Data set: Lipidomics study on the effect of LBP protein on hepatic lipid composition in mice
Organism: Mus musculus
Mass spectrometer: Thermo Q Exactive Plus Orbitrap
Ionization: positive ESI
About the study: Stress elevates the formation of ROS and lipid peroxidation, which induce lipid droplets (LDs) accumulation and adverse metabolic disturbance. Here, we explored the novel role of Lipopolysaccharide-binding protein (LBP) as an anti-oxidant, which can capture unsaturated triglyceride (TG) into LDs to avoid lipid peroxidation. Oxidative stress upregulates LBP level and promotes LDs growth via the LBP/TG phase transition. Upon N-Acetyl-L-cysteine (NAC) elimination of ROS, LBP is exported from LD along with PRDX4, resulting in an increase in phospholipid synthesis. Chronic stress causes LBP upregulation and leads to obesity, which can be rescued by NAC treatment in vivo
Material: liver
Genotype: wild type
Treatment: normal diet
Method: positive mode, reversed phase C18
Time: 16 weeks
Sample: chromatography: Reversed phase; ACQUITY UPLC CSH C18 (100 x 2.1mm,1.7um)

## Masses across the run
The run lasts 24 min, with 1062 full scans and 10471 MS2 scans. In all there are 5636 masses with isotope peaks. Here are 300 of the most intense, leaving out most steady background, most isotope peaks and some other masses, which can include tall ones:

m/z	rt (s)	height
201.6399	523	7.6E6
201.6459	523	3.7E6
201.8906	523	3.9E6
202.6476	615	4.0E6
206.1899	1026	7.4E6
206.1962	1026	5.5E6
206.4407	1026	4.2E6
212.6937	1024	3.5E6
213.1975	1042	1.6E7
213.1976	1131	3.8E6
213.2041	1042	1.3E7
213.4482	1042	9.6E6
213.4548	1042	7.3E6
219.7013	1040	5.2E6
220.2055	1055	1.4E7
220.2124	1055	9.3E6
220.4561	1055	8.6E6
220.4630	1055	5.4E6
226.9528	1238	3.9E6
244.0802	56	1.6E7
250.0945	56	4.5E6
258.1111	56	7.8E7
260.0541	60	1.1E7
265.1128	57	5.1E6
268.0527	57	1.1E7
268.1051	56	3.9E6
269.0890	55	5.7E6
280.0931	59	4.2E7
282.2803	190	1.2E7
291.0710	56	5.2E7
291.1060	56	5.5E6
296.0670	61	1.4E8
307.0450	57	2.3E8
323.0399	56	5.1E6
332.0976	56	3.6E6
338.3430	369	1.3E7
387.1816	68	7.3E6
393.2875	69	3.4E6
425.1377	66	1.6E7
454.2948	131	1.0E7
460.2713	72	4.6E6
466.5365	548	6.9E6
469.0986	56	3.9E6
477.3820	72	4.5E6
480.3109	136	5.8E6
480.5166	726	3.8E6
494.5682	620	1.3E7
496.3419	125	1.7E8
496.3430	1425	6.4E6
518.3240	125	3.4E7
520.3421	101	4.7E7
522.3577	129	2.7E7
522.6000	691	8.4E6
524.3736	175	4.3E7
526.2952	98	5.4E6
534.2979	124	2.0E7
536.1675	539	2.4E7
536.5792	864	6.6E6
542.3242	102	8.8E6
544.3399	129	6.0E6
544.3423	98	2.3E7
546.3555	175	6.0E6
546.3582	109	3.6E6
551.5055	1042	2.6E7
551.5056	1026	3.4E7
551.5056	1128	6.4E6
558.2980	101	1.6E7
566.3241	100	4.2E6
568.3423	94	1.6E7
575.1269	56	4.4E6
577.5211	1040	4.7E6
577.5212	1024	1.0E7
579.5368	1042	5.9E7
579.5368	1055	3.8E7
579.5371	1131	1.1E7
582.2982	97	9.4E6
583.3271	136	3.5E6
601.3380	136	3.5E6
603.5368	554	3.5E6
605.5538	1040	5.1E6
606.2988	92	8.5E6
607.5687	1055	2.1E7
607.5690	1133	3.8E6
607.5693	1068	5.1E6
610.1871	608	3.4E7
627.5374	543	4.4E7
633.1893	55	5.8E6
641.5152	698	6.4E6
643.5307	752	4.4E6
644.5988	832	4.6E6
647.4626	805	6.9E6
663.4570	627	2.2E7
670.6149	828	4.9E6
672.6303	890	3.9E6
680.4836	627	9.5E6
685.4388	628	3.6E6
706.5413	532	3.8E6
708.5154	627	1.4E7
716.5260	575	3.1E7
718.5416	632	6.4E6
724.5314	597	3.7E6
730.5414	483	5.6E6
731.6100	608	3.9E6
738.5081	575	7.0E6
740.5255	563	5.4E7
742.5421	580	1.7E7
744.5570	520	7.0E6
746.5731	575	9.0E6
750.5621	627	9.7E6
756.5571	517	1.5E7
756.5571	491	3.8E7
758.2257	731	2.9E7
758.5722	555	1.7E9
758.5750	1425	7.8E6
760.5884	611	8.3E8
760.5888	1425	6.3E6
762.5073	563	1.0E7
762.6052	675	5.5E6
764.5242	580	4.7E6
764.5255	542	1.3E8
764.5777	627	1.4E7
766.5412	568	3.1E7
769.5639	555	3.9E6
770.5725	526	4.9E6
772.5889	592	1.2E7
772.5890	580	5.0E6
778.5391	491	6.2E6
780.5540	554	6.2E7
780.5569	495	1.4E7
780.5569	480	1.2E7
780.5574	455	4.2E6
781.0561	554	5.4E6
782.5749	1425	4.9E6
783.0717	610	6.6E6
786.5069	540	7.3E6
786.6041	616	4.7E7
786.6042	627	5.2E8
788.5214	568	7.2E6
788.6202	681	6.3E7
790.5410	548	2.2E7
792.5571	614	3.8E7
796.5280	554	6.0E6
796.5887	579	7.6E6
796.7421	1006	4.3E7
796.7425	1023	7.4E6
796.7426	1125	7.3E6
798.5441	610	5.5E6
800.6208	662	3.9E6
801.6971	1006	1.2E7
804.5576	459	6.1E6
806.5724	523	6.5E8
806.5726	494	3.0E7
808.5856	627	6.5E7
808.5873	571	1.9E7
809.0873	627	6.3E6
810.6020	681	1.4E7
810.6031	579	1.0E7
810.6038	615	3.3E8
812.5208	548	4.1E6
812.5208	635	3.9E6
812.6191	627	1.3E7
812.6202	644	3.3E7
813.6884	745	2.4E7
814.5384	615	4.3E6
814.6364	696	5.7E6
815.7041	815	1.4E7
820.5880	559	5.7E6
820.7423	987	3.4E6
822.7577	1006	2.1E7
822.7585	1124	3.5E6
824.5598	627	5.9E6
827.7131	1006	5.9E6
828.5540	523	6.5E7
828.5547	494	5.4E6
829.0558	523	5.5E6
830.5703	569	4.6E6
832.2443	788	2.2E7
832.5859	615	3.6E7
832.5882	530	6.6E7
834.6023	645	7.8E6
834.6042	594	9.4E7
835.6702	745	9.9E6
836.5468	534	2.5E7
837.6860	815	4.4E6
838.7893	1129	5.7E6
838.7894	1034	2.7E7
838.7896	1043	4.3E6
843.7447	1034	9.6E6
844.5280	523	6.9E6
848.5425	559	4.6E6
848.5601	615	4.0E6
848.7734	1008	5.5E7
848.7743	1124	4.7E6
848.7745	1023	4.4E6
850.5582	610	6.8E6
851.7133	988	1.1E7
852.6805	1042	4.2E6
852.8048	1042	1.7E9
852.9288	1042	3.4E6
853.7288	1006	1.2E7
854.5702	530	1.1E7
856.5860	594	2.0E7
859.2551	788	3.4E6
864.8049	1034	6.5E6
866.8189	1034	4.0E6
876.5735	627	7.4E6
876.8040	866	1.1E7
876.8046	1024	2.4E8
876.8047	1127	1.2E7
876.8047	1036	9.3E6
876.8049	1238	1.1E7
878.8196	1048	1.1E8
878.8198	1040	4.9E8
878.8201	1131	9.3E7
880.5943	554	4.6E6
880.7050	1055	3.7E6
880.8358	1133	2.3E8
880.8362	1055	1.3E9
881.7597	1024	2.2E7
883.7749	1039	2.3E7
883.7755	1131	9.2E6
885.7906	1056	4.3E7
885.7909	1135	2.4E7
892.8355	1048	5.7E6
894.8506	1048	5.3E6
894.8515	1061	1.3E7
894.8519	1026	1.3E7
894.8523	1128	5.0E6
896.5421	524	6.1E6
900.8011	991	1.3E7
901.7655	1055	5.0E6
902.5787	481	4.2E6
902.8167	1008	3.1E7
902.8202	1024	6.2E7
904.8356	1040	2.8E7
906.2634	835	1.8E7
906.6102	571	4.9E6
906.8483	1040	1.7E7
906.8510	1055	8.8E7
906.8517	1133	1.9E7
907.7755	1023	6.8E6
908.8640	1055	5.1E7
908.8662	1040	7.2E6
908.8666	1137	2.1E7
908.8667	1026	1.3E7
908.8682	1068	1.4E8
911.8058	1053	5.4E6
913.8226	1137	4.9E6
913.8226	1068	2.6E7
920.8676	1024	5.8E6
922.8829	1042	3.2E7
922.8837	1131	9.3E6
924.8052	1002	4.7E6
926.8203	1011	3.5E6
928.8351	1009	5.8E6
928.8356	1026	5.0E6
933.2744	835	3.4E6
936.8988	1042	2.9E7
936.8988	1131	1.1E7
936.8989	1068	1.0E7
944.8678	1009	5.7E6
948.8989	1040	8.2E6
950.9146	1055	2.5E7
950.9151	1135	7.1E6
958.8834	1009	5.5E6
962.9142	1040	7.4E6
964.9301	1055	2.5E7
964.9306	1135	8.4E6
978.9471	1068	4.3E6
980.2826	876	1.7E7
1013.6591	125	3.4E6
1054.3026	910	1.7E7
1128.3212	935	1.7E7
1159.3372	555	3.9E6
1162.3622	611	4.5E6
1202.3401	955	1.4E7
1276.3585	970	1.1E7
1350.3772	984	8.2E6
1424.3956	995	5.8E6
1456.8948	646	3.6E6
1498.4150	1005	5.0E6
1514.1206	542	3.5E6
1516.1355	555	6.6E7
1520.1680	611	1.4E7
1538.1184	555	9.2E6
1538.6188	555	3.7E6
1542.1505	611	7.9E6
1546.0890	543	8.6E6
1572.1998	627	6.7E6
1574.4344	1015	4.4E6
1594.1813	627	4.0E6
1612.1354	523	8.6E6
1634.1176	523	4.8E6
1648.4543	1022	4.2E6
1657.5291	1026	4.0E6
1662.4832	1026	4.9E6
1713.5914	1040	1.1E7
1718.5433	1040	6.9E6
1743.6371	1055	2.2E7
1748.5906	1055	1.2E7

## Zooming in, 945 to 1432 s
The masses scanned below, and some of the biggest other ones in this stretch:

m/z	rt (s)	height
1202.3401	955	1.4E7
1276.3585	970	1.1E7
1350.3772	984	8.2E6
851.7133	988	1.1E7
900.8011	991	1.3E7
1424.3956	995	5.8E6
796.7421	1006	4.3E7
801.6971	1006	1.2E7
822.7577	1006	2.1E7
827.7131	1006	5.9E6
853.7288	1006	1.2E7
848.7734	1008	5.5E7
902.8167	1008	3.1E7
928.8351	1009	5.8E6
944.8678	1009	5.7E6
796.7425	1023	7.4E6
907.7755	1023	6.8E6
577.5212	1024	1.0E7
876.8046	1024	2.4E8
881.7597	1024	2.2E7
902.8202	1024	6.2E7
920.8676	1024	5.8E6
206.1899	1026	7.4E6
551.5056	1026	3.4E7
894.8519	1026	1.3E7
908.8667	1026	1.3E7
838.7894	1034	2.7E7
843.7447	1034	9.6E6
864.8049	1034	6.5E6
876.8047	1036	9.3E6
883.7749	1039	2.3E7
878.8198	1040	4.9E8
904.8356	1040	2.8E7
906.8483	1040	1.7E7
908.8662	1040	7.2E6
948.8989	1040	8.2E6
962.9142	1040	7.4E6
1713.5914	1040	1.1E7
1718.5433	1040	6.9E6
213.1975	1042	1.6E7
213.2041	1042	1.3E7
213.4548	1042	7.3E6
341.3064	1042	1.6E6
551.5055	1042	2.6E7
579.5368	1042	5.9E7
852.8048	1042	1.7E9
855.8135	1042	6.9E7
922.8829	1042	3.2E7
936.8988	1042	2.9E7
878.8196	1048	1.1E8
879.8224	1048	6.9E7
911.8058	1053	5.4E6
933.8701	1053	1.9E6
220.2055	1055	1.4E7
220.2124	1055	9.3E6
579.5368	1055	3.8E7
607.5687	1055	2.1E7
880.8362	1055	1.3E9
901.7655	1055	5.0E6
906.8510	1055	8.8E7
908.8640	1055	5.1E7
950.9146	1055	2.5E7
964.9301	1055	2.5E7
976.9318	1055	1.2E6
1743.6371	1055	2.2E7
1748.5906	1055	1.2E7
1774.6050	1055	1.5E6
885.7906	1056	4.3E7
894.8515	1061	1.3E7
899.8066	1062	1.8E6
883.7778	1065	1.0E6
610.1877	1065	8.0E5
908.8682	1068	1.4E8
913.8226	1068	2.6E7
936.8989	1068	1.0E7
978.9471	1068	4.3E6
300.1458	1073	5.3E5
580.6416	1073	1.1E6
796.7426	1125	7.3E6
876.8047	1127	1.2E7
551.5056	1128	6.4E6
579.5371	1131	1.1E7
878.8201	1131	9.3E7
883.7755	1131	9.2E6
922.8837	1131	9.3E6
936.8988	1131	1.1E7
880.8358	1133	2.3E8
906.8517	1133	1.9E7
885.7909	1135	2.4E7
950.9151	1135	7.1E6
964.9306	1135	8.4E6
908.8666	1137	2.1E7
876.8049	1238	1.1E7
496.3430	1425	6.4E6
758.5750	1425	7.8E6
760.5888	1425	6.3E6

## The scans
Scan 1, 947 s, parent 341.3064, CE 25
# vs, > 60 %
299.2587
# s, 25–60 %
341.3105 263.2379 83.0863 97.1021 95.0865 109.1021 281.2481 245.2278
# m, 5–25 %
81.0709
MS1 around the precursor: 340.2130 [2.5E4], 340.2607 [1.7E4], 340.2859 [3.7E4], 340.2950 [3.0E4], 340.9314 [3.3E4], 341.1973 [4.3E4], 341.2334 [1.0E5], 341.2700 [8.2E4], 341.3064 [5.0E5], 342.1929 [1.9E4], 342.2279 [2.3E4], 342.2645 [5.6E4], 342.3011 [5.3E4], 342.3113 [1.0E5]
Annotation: Low-mass fragments fit 109.1021 C8H13+, 97.1021 C7H13+, 95.0865 C7H11+, 83.0863 C6H11+, 81.0709 C6H9+.

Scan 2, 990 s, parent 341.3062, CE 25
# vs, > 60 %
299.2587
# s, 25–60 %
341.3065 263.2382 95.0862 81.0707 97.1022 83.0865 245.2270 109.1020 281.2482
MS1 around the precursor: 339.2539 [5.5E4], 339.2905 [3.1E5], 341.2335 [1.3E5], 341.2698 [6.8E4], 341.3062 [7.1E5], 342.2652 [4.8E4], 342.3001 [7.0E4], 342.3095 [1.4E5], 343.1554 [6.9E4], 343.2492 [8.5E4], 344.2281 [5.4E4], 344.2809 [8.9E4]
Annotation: Ion C21H41O3+, likely [M+H]+ of C21H40O3; structure open.

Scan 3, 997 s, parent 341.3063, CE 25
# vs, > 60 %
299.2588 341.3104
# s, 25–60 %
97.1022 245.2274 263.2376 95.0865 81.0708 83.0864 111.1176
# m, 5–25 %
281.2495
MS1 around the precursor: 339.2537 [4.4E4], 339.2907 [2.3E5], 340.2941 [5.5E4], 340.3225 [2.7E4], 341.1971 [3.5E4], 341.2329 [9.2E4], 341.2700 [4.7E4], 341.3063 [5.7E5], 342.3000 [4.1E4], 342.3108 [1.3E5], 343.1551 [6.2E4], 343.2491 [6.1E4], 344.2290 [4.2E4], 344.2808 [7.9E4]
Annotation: Low-mass fragments fit 111.1176 C8H15+, 97.1022 C7H13+, 95.0865 C7H11+, 83.0864 C6H11+, 81.0708 C6H9+.

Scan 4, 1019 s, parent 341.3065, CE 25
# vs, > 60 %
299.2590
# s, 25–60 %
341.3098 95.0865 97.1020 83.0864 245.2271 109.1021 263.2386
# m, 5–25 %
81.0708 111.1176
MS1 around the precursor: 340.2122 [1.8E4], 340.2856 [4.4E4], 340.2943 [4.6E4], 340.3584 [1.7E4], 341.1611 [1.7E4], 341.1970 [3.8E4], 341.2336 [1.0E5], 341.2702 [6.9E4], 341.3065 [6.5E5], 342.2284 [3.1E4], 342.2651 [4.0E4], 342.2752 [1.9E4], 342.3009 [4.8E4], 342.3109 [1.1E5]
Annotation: Ion C21H41O3+, likely [M+H]+ of C21H40O3; structure open.
Assigned peaks: 341.3098 precursor | 263.2386 C18H31O+ | 111.1176 C8H15+ | 109.1021 C8H13+ | 97.1020 C7H13+ | 95.0865 C7H11+ | 83.0864 C6H11+ | 81.0708 C6H9+

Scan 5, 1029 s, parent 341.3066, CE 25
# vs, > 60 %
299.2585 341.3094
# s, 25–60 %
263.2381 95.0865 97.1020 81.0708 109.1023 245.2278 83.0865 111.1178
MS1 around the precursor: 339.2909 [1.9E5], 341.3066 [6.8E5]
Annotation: Ion formula C21H41O3+; adduct and structure open. Possibly formed in the source.
Assigned peaks: 341.3094 precursor | 245.2278 C18H29+ | 111.1178 C8H15+ | 109.1023 C8H13+ | 97.1020 C7H13+ | 95.0865 C7H11+ | 83.0865 C6H11+ | 81.0708 C6H9+

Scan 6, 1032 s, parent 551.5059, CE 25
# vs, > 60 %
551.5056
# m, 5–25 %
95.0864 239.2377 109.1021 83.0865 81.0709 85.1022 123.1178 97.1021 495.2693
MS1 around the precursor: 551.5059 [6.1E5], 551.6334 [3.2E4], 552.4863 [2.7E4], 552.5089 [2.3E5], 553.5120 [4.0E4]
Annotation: Ion formula C35H67O4+; adduct and structure open. Class: Glycerolipids.
Assigned peaks: 551.5056 precursor | 123.1178 C9H15+ | 109.1021 C8H13+ | 97.1021 C7H13+ | 95.0864 C7H11+ | 85.1022 C6H13+ | 83.0865 C6H11+ | 81.0709 C6H9+

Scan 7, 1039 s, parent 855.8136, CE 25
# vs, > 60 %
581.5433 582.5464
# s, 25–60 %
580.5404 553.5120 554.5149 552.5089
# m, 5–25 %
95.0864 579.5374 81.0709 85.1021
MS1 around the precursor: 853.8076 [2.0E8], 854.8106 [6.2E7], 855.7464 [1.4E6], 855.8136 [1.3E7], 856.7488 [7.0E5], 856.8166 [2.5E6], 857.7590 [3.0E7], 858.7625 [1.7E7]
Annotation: Ion formula probably C52H107N2O6+. This ion alone may not settle the call.

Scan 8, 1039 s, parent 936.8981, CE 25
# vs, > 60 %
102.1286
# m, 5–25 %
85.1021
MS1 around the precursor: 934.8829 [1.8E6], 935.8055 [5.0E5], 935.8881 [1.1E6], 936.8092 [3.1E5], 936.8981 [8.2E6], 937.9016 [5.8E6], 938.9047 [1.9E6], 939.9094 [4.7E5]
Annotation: Ion formula C59H118NO6+; adduct and structure open.
Assigned peaks: 85.1021 C6H13+

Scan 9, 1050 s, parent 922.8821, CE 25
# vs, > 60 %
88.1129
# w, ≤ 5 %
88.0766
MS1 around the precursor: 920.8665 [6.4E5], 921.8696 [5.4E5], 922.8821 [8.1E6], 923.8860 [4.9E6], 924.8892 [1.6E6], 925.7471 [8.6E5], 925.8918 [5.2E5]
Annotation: Ion formula C58H116NO6+; adduct and structure open. Class: Glycerolipids. This scan alone may not settle the call.

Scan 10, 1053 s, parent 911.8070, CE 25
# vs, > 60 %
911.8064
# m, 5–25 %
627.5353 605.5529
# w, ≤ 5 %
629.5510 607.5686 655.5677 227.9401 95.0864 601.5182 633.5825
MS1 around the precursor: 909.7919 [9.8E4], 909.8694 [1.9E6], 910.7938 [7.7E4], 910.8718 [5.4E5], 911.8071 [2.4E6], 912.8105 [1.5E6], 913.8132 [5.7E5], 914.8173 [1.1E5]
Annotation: Ion C57H108NaO6+, likely [M+Na]+ of C57H108O6; structure open. Class: Glycerolipids.
Assigned peaks: 911.8064 precursor | 655.5677 C41H76NaO4+ | 633.5825 C39H78NaO4+ | 629.5510 C39H74NaO4+ | 627.5353 C39H72NaO4+ | 607.5686 C37H76NaO4+ | 605.5529 C37H74NaO4+ | 95.0864 C7H11+

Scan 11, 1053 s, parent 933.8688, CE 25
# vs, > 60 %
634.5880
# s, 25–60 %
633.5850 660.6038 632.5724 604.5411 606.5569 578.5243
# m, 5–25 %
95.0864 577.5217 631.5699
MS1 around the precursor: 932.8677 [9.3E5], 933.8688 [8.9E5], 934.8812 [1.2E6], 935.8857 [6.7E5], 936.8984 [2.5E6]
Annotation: Ion formula probably C59H114NO6+. The selected precursor is its M+1 isotope peak.

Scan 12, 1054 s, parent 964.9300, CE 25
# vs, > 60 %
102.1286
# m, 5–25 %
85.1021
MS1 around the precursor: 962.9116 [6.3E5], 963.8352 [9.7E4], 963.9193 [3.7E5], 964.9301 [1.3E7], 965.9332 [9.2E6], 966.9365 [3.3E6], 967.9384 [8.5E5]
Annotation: Ion formula probably C61H122NO6+. This scan alone may not settle the call.
Assigned peaks: 85.1021 C6H13+

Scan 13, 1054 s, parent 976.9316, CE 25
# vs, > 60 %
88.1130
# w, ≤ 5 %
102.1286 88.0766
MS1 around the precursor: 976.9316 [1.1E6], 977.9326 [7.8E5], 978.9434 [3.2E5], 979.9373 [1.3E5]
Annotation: Ion formula probably C62H122NO6+. This scan alone may not settle the call.

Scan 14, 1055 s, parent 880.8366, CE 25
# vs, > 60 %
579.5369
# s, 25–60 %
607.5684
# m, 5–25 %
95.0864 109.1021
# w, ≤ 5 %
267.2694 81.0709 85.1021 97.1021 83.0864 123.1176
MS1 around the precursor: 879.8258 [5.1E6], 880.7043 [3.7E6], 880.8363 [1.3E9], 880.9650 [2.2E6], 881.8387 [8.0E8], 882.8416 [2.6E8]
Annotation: Level 3: TG 52:0 | C55H106O6 | [M+NH4]+. Only the total of carbons and double bonds is known.
Assigned peaks: 109.1021 C8H13+ | 97.1021 C7H13+ | 95.0864 C7H11+ | 85.1021 C6H13+ | 81.0709 C6H9+

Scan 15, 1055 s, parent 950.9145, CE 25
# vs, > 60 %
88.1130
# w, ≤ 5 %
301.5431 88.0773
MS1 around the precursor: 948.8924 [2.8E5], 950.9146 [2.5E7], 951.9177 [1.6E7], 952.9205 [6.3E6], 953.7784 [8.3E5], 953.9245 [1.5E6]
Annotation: Ion formula probably C60H120NO6+.

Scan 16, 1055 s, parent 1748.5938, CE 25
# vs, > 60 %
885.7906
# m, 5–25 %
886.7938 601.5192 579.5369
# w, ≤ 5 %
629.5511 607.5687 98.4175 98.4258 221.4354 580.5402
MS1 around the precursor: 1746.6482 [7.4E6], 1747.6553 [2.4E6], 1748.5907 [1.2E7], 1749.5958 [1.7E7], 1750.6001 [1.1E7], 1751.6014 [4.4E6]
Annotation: Comes out with scan 14, and the two masses fit one molecule, C55H106O6, as [M+NH4]+ there and [2M+Na]+ here. The ion is then C110H212NaO12+.

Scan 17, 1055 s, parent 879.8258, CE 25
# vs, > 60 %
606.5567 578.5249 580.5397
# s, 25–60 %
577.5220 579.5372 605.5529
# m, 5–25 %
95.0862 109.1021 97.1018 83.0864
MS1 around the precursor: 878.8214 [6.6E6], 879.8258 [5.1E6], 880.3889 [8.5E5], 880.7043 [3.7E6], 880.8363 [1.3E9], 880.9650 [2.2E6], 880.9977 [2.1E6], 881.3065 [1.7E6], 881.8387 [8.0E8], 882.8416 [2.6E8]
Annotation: Ion formula C55H108NO6+; adduct and structure open. The selected precursor is its M+1 isotope peak.

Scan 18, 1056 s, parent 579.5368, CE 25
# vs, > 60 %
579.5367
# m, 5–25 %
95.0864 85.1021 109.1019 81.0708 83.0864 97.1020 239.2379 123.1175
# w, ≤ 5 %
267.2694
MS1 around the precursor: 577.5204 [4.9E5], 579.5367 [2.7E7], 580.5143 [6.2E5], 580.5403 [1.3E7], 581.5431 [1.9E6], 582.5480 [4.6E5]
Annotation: Ion formula C37H71O4+; adduct and structure open. Class: Glycerolipids.
Assigned peaks: 579.5367 precursor | 123.1175 C9H15+ | 109.1019 C8H13+ | 97.1020 C7H13+ | 95.0864 C7H11+ | 85.1021 C6H13+ | 83.0864 C6H11+ | 81.0708 C6H9+

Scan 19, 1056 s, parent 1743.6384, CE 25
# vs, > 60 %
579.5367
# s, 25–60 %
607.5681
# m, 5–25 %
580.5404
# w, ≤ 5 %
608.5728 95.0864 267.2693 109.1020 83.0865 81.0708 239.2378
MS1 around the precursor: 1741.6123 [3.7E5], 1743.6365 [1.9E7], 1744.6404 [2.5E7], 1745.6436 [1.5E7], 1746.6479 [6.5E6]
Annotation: Elutes with scan 14, and the two masses fit one molecule, C55H106O6, as [M+NH4]+ there and [2M+NH4]+ here. The ion is then C110H216NO12+.

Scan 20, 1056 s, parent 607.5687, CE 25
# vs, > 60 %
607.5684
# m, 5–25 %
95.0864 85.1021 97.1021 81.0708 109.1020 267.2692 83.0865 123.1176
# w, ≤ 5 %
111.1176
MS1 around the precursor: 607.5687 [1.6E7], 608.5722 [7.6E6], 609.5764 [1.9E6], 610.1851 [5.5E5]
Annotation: Ion formula C39H75O4+; adduct and structure open. Class: Glycerolipids.
Assigned peaks: 607.5684 precursor | 123.1176 C9H15+ | 111.1176 C8H15+ | 109.1020 C8H13+ | 97.1021 C7H13+ | 95.0864 C7H11+ | 85.1021 C6H13+ | 83.0865 C6H11+ | 81.0708 C6H9+

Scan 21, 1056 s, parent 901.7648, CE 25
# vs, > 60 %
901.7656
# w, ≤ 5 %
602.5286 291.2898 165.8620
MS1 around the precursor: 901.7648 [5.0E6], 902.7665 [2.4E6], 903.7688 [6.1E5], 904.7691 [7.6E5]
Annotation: Comes out with scan 14, and together they fit one molecule, C55H106O6, as [M+NH4]+ there and [M+K]+ here. So this ion is probably C55H106KO6+.

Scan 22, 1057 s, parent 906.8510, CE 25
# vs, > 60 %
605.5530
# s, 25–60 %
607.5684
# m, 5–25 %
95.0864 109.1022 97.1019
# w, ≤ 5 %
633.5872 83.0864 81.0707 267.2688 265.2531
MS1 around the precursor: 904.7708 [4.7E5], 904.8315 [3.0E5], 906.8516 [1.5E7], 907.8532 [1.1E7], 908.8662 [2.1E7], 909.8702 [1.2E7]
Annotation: Comes out with scan 10, and together they fit one molecule, C57H108O6, as [M+Na]+ there and [M+NH4]+ here. triacylglycerol; TG 54:1; C57H108O6; [M+NH4]+. Only the total of carbons and double bonds is known.
Assigned peaks: 633.5872 C41H77O4+ | 109.1022 C8H13+ | 97.1019 C7H13+ | 95.0864 C7H11+ | 83.0864 C6H11+ | 81.0707 C6H9+

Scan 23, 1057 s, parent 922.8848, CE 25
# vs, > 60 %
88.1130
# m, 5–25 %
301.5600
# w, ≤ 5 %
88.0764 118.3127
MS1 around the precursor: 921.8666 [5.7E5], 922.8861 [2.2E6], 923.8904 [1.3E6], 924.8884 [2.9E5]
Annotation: Ion formula probably C58H116NO6+. Class: Glycerolipids.

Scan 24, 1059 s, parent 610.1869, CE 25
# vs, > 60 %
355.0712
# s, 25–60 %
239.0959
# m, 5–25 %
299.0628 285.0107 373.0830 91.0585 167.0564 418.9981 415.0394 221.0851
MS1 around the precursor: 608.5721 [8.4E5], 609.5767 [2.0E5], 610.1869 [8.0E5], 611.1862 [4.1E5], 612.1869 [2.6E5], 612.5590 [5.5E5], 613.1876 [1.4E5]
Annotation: Likely siloxane background ion.

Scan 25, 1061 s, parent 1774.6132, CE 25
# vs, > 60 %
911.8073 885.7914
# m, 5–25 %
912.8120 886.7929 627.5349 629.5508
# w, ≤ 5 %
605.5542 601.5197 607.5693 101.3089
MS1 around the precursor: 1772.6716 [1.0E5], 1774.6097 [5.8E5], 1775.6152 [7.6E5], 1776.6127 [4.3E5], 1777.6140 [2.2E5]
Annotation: Ion formula probably C114H213O12+. This ion alone may not settle the call. Some main peaks are unassigned, so the spectrum may be mixed.

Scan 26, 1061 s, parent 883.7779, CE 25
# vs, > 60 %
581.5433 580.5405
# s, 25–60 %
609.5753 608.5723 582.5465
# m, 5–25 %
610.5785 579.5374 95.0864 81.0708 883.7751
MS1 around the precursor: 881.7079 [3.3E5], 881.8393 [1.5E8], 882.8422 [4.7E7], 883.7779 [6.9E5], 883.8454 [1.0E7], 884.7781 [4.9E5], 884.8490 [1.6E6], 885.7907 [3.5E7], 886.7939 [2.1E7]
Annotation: Ion formula probably C55H104NaO6+. The spectrum may be mixed.

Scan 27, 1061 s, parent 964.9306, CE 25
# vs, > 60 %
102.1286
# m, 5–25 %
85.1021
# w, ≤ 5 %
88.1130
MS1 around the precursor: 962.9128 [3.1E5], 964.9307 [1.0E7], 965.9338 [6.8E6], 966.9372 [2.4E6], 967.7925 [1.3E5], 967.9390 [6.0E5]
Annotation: Ion formula probably C61H122NO6+. This scan alone may not settle the call.
Assigned peaks: 85.1021 C6H13+

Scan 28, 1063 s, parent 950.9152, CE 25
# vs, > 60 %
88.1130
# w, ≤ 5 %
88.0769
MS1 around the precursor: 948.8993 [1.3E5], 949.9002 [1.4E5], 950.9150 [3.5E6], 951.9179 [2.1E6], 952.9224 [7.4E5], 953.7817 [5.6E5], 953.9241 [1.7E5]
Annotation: Ion formula probably C60H120NO6+.

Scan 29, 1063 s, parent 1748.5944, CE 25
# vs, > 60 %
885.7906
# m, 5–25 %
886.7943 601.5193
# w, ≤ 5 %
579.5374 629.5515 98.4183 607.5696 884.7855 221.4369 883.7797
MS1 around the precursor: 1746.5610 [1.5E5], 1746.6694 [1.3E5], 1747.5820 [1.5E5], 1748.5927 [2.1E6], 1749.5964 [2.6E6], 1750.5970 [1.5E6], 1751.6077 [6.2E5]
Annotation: Elutes with scan 14, and the two masses fit one molecule, C55H106O6, as [M+NH4]+ there and [2M+Na]+ here. That would make the ion C110H212NaO12+.

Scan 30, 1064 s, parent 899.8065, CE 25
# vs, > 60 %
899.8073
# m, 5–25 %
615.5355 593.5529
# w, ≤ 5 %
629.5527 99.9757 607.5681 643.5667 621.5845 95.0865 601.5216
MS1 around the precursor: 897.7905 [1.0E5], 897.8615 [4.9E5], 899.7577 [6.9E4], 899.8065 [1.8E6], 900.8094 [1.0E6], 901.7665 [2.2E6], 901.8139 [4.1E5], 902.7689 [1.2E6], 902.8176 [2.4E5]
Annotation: Ion C56H108NaO6+, likely [M+Na]+ of C56H108O6; structure open. Class: Glycerolipids.
Assigned peaks: 899.8073 precursor | 643.5667 C40H76NaO4+ | 629.5527 C39H74NaO4+ | 621.5845 C38H78NaO4+ | 615.5355 C38H72NaO4+ | 607.5681 C37H76NaO4+ | 601.5216 C37H70NaO4+ | 593.5529 C36H74NaO4+ | 95.0865 C7H11+

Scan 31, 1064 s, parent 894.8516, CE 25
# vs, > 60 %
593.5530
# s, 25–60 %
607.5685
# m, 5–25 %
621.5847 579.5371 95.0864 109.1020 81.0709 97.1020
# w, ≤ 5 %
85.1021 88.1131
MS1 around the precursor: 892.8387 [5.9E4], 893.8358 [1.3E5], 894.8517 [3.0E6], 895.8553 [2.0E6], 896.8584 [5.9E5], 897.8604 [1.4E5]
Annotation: Appears at about the same time as scan 30, and together they fit one molecule, C56H108O6, as [M+Na]+ there and [M+NH4]+ here. [M+NH4]+ of TG 53:0, C56H108O6 (rule-based lipid annotation). Sum composition; the individual chains are not resolved.
Assigned peaks: 621.5847 C40H77O4+ | 109.1020 C8H13+ | 97.1020 C7H13+ | 95.0864 C7H11+ | 88.1131 C5H14N+ | 85.1021 C6H13+ | 81.0709 C6H9+

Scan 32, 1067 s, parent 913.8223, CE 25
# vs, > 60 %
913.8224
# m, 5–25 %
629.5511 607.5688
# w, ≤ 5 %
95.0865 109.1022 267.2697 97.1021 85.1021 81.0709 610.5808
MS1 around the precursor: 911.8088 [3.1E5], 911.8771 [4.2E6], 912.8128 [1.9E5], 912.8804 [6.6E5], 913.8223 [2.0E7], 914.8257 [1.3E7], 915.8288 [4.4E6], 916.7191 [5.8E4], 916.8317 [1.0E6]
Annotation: Ion formula probably C57H110NaO6+.
Assigned peaks: 913.8224 precursor | 629.5511 C39H74NaO4+ | 607.5688 C37H76NaO4+ | 267.2697 C18H35O+ | 109.1022 C8H13+ | 97.1021 C7H13+ | 95.0865 C7H11+ | 85.1021 C6H13+ | 81.0709 C6H9+

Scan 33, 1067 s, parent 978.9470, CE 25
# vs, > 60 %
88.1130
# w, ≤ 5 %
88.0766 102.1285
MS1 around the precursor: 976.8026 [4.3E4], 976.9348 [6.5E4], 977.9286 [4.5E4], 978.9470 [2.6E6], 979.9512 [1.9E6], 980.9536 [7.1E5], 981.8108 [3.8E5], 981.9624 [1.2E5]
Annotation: Ion formula C62H124NO6+; adduct and structure open. Class: Glycerolipids.

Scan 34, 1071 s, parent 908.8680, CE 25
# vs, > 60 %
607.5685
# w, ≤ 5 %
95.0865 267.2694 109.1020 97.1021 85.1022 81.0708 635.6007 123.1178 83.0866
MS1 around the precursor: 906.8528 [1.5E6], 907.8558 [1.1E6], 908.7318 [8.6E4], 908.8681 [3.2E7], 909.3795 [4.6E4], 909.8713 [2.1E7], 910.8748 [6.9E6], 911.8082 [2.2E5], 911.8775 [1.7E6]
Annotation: Lipid: TG 54:0 (C57H110O6, [M+NH4]+).
Assigned peaks: 95.0865 C7H11+

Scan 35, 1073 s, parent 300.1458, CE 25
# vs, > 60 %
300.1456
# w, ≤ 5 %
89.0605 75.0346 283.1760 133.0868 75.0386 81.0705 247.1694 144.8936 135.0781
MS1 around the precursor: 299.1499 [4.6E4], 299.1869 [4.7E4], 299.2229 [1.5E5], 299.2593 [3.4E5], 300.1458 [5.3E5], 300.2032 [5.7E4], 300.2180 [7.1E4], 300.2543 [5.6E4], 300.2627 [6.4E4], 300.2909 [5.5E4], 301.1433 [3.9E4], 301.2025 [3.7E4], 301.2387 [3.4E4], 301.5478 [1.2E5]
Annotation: Ion formula probably C14H22NO6+. This spectrum alone may not be enough to confirm it.

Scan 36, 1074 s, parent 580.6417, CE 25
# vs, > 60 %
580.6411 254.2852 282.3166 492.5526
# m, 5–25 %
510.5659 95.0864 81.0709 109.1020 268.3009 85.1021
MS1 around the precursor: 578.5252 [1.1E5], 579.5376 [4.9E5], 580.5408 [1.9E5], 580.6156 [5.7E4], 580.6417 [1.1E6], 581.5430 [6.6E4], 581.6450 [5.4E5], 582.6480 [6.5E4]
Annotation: Ion formula C39H82NO+; adduct and structure open.

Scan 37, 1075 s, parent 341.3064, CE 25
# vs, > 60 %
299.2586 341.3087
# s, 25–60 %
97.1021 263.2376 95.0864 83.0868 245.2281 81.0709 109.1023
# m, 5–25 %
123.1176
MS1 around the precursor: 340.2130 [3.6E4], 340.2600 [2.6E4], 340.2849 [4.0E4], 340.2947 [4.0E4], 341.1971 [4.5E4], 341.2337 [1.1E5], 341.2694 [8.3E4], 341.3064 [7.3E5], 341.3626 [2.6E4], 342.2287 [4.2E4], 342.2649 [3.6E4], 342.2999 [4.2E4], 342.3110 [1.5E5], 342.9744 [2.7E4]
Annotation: Ion C21H41O3+, likely [M+H]+ of C21H40O3; structure open.
Assigned peaks: 341.3087 precursor | 245.2281 C18H29+ | 123.1176 C9H15+ | 109.1023 C8H13+ | 97.1021 C7H13+ | 95.0864 C7H11+ | 83.0868 C6H11+ | 81.0709 C6H9+

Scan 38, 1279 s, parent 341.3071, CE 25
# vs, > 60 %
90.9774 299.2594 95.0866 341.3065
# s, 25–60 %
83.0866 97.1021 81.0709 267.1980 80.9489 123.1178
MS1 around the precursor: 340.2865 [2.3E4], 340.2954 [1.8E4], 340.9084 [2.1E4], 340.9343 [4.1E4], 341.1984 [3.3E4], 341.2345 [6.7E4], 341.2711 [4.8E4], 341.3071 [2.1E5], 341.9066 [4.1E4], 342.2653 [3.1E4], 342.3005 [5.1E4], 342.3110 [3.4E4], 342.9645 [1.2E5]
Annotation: Ion C21H41O3+, likely [M+H]+ of C21H40O3; structure open. The spectrum may be mixed.

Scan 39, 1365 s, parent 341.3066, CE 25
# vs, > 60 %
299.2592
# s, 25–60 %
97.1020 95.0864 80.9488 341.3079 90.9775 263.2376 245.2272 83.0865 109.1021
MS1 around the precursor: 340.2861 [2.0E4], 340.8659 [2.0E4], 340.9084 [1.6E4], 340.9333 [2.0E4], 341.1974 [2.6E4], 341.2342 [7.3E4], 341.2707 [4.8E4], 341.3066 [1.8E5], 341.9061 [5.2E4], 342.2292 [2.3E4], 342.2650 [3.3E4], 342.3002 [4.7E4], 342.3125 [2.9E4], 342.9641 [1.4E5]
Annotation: Ion C21H41O3+, likely [M+H]+ of C21H40O3; structure open. The spectrum may be mixed.

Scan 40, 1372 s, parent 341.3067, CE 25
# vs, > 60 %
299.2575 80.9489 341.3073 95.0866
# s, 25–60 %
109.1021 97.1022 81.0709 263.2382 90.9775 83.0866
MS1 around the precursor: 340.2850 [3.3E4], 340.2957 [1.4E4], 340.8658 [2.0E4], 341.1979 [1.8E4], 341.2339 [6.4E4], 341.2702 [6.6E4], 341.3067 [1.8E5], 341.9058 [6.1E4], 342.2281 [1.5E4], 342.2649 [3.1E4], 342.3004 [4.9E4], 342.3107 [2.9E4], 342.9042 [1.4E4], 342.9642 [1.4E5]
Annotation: Ion formula C21H41O3+; adduct and structure open. This scan alone may not settle the call. The spectrum may be mixed.

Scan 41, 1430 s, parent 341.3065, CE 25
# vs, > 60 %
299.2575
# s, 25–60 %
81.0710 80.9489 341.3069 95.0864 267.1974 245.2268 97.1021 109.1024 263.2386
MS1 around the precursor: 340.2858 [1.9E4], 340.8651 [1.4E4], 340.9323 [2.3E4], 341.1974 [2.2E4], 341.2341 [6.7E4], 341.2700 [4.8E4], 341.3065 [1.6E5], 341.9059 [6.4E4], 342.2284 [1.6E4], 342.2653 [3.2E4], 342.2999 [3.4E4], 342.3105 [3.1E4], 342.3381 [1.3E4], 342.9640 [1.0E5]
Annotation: Ion formula C21H41O3+; adduct and structure open. The spectrum may be mixed.
Assigned peaks: 341.3069 precursor | 263.2386 C18H31O+ | 109.1024 C8H13+ | 97.1021 C7H13+ | 95.0864 C7H11+ | 81.0710 C6H9+

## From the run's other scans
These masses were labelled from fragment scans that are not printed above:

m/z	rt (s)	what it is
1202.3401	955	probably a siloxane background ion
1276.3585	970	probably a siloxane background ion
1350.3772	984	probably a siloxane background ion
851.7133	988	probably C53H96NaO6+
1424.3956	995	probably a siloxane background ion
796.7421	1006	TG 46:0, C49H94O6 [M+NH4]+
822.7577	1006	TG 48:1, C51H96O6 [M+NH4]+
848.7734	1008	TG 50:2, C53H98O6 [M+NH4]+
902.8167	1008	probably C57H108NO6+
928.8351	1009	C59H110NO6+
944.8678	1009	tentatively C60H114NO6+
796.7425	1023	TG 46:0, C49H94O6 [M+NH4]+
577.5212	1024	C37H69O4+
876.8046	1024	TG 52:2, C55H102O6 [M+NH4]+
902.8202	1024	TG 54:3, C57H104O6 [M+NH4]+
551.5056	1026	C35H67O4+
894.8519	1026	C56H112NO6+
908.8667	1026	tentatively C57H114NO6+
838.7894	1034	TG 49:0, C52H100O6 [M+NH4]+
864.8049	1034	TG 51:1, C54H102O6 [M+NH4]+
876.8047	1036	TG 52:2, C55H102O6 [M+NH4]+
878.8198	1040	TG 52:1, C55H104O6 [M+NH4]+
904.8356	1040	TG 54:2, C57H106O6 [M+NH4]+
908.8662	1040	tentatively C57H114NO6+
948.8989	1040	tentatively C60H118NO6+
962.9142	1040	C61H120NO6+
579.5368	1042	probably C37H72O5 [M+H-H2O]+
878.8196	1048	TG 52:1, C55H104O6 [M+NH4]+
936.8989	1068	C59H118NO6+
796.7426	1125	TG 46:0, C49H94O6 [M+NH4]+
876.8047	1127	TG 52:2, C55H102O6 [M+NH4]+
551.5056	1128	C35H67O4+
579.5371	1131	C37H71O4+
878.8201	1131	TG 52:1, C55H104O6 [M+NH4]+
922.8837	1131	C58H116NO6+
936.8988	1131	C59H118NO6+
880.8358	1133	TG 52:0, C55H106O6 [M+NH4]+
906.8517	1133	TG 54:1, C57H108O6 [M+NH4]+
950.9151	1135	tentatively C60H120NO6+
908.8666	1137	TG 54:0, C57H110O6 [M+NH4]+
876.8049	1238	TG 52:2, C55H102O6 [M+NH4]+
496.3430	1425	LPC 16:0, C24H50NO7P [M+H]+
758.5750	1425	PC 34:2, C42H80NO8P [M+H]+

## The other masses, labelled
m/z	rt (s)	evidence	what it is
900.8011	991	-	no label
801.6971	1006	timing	probably [M+Na]+ of the molecule that gives 796.7421 (TG 46:0)
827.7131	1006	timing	probably [M+Na]+ of the molecule that gives 822.7577 (TG 48:1)
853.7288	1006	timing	probably [M+Na]+ of the molecule that gives 848.7734 (TG 50:2)
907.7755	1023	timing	probably [M+Na]+ of the molecule that gives 902.8202 (TG 54:3)
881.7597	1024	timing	probably [M+Na]+ of the molecule that gives 876.8046 (TG 52:2)
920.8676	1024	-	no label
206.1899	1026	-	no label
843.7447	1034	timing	probably [M+Na]+ of the molecule that gives 838.7894 (TG 49:0)
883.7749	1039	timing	probably [M+Na]+ of the molecule that gives 878.8198 (TG 52:1)
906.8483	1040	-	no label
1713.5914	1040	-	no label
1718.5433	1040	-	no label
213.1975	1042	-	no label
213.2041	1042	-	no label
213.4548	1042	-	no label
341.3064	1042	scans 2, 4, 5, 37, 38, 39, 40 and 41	probably C21H40O3 [M+H]+
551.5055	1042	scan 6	C35H67O4+
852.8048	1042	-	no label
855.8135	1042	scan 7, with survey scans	probably an isotope peak of 852.8048, and not the ion that its scan alone suggests
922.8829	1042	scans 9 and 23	probably C58H116NO6+
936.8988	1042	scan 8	C59H118NO6+
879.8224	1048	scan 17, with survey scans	probably an isotope peak of 878.8196
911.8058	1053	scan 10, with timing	probably [M+Na]+ of the molecule that gives 906.8510 (TG 54:1)
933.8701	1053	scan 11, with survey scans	probably an isotope peak of 932.8669
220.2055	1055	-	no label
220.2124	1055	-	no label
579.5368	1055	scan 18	C37H71O4+
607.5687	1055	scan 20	C39H75O4+
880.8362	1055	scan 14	TG 52:0, C55H106O6 [M+NH4]+
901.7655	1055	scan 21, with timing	probably [M+K]+ of the molecule that gives 880.8362 (TG 52:0)
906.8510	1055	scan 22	TG 54:1, C57H108O6 [M+NH4]+
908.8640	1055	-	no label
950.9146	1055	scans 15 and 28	tentatively C60H120NO6+
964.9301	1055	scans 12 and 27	tentatively C61H122NO6+
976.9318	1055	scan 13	tentatively C62H122NO6+
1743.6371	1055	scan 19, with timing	probably [2M+NH4]+ of the molecule that gives 880.8362 (TG 52:0)
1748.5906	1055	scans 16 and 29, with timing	probably [2M+Na]+ of the molecule that gives 880.8362 (TG 52:0)
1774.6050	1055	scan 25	tentatively C114H213O12+ (the spectrum may be mixed)
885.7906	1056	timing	probably [M+Na]+ of the molecule that gives 880.8362 (TG 52:0)
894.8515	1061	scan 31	TG 53:0, C56H108O6 [M+NH4]+
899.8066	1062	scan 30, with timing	probably [M+Na]+ of the molecule that gives 894.8515 (TG 53:0)
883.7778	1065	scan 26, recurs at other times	tentatively C55H104NaO6+ (the spectrum may be mixed) (perhaps background, or a peak's tail)
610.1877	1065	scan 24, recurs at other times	probably a siloxane background ion (perhaps background, or a peak's tail)
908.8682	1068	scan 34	TG 54:0, C57H110O6 [M+NH4]+
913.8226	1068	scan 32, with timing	probably [M+Na]+ of the molecule that gives 908.8682 (TG 54:0)
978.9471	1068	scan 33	C62H124NO6+
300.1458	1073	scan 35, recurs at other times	tentatively C14H22NO6+ (perhaps background, or a peak's tail)
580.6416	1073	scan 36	probably C39H82NO+
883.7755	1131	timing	probably [M+Na]+ of the molecule that gives 878.8201 (TG 52:1)
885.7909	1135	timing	probably [M+Na]+ of the molecule that gives 880.8358 (TG 52:0)
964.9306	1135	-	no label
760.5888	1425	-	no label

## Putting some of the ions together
- At 1006 s, 2 masses probably come from one molecule, TG 46:0 (C49H94O6): 796.7421 [M+NH4]+ and 801.6971 [M+Na]+.
- At 1006 s, 2 masses probably come from one molecule, TG 48:1 (C51H96O6): 822.7577 [M+NH4]+ and 827.7131 [M+Na]+.
- At 1008 s, 2 masses probably come from one molecule, TG 50:2 (C53H98O6): 848.7734 [M+NH4]+ and 853.7288 [M+Na]+.
- At 1024 s, 2 masses probably come from one molecule, TG 52:2 (C55H102O6): 876.8046 [M+NH4]+ and 881.7597 [M+Na]+.
- At 1024 s, 2 masses probably come from one molecule, TG 54:3 (C57H104O6): 902.8202 [M+NH4]+ and 907.7755 [M+Na]+.
- At 1034 s, 2 masses probably come from one molecule, TG 49:0 (C52H100O6): 838.7894 [M+NH4]+ and 843.7447 [M+Na]+.
- At 1040 s, 2 masses probably come from one molecule, TG 52:1 (C55H104O6): 878.8198 [M+NH4]+ and 883.7749 [M+Na]+.
- At 1055 s, 5 masses probably come from one molecule, TG 52:0 (C55H106O6): 880.8362 [M+NH4]+, 885.7906 [M+Na]+, 901.7655 [M+K]+, 1748.5906 [2M+Na]+ and 1743.6371 [2M+NH4]+.
- At 1055 s, 2 masses probably come from one molecule, TG 54:1 (C57H108O6): 906.8510 [M+NH4]+ and 911.8058 [M+Na]+.
- At 1061 s, 2 masses probably come from one molecule, TG 53:0 (C56H108O6): 894.8515 [M+NH4]+ and 899.8066 [M+Na]+.
- At 1068 s, 2 masses probably come from one molecule, TG 54:0 (C57H110O6): 908.8682 [M+NH4]+ and 913.8226 [M+Na]+.
- At 1131 s, 2 masses probably come from one molecule, TG 52:1 (C55H104O6): 878.8201 [M+NH4]+ and 883.7755 [M+Na]+.
- At 1133 s, 2 masses probably come from one molecule, TG 52:0 (C55H106O6): 880.8358 [M+NH4]+ and 885.7909 [M+Na]+.